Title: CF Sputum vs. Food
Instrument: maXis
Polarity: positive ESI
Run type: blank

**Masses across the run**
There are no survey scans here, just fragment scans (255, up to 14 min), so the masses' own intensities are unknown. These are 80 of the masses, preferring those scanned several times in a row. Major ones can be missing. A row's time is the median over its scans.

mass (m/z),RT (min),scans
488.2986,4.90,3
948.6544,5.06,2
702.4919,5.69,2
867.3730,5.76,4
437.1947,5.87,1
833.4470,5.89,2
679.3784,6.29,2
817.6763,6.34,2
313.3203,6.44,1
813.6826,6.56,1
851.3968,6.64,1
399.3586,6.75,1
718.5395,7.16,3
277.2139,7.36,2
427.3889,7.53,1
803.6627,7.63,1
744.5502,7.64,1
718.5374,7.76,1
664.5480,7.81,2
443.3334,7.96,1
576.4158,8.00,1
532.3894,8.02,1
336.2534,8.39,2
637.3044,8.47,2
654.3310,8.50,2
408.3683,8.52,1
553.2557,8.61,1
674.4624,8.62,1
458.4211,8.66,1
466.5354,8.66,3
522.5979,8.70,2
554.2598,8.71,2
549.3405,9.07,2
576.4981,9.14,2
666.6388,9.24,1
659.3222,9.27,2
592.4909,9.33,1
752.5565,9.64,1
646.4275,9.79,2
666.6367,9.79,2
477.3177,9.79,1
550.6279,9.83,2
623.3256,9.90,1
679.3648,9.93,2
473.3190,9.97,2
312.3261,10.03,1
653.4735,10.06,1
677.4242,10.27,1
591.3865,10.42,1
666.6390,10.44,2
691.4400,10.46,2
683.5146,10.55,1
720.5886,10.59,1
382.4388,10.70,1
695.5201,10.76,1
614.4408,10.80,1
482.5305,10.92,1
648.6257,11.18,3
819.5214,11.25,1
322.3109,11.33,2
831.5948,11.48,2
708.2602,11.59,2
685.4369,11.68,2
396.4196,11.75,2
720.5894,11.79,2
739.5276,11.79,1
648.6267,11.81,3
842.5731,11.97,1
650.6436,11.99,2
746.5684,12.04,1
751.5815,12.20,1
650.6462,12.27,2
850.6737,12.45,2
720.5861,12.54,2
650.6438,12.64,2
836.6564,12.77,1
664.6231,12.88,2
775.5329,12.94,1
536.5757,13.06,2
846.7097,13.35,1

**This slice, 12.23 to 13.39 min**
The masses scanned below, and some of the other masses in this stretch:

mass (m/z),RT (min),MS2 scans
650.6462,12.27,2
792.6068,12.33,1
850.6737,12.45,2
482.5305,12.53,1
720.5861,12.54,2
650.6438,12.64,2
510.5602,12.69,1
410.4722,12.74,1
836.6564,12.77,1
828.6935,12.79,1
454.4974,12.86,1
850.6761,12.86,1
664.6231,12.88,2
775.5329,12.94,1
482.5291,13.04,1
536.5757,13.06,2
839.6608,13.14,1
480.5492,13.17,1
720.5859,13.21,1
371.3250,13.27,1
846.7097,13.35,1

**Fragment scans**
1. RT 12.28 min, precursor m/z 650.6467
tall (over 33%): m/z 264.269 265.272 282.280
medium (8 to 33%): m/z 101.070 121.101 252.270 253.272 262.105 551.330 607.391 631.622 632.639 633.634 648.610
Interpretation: [M+H]+ of Cer 18:1;O2/24:0, C42H83NO3 (rule-based lipid annotation).
Peaks: 282.280 C18H36NO+; 264.269 C18H34N+; 252.270 C17H34N+; 121.101 C9H13+

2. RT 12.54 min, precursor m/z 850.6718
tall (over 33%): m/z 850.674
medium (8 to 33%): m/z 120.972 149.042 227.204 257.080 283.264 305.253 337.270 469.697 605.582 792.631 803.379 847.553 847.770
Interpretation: Ion formula C48H93NNaO9+; adduct and structure open. Another ion of the same compound would help confirm this.

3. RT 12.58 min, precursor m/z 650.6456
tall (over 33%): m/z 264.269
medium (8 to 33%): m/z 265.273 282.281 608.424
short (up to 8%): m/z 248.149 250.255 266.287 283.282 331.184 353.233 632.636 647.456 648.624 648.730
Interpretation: Cer 18:1;O2/24:0, C42H83NO3, [M+H]+; ceramide by its class-specific fragments.
Peaks: 632.636 C42H82NO2+ (H2O lost); 264.269 C18H34N+

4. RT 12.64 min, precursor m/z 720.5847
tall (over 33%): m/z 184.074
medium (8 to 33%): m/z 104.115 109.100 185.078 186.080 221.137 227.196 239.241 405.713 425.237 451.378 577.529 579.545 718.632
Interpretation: No confident match or formula.

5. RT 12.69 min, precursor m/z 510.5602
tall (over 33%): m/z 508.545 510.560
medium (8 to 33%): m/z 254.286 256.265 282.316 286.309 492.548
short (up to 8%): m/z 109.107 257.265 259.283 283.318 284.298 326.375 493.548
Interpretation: Candidate ion formulas, none certain: C34H72NO+, score 0.82. The first would be C34H71NO as [M+H]+. If C34H72NO+: fragment formulas: 282.316 C19H40N+, 256.265 C16H34NO+, 254.286 C17H36N+.

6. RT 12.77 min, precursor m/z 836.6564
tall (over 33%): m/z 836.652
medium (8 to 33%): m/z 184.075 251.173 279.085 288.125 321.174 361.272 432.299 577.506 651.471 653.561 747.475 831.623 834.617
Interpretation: Level 4: C49H91NO7P+.
Peaks: 836.652 precursor; 653.561 C40H78O4P+; 321.174 C21H23NO2+•; 288.125 C16H18NO4+

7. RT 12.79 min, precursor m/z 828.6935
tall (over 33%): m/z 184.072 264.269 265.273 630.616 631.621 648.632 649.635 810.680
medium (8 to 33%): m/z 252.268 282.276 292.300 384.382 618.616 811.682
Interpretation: Mass differences fit C6H12O6 to 648.632. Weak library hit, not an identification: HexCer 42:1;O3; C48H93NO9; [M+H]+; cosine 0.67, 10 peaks. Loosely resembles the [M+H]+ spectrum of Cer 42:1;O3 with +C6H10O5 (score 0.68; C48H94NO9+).

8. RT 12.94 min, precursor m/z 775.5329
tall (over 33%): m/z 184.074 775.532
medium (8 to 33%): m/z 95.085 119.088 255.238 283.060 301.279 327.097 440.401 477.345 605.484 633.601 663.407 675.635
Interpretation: Low-mass fragments fit 95.085 C7H11+.

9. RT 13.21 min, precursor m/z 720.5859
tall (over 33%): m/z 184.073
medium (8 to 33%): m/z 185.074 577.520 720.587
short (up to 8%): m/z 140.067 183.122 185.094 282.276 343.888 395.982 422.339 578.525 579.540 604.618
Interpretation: A weak lead: PC O-32:0, C40H82NO7P, [M+H]+. A better scan would help confirm this. Estimated probability 0.68.
Peaks: 720.587 precursor; 577.520 C37H69O4+; 422.339 C22H49NO4P+; 185.094 C6H18O4P+

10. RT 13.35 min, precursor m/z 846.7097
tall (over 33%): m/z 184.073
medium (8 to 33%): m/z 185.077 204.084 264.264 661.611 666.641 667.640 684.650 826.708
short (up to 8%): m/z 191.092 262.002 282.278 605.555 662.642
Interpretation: A weak lead: PC O-40:2, C48H94NO7P, [M+NH4]+. What was isolated is the M+1 isotope of that ion. Estimated probability 0.58.

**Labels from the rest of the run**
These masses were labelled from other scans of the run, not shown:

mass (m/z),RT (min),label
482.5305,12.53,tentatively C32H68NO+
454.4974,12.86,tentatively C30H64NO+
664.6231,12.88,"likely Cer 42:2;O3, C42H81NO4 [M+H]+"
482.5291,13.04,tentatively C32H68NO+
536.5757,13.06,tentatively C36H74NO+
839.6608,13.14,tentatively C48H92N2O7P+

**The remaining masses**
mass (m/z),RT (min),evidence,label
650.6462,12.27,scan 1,"Cer 18:1;O2/24:0, C42H83NO3 [M+H]+"
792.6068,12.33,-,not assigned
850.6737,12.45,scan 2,probably C48H93NNaO9+
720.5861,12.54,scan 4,not assigned
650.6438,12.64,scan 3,"Cer 18:1;O2/24:0, C42H83NO3 [M+H]+"
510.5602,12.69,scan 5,not assigned
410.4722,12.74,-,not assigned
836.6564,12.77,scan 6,C49H91NO7P+
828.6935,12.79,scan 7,not assigned
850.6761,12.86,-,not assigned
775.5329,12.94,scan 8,not assigned
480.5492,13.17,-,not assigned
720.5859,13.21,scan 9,"tentatively PC O-32:0, C40H82NO7P [M+H]+"
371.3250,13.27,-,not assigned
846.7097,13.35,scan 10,perhaps an isotope peak of C48H98N2O7P+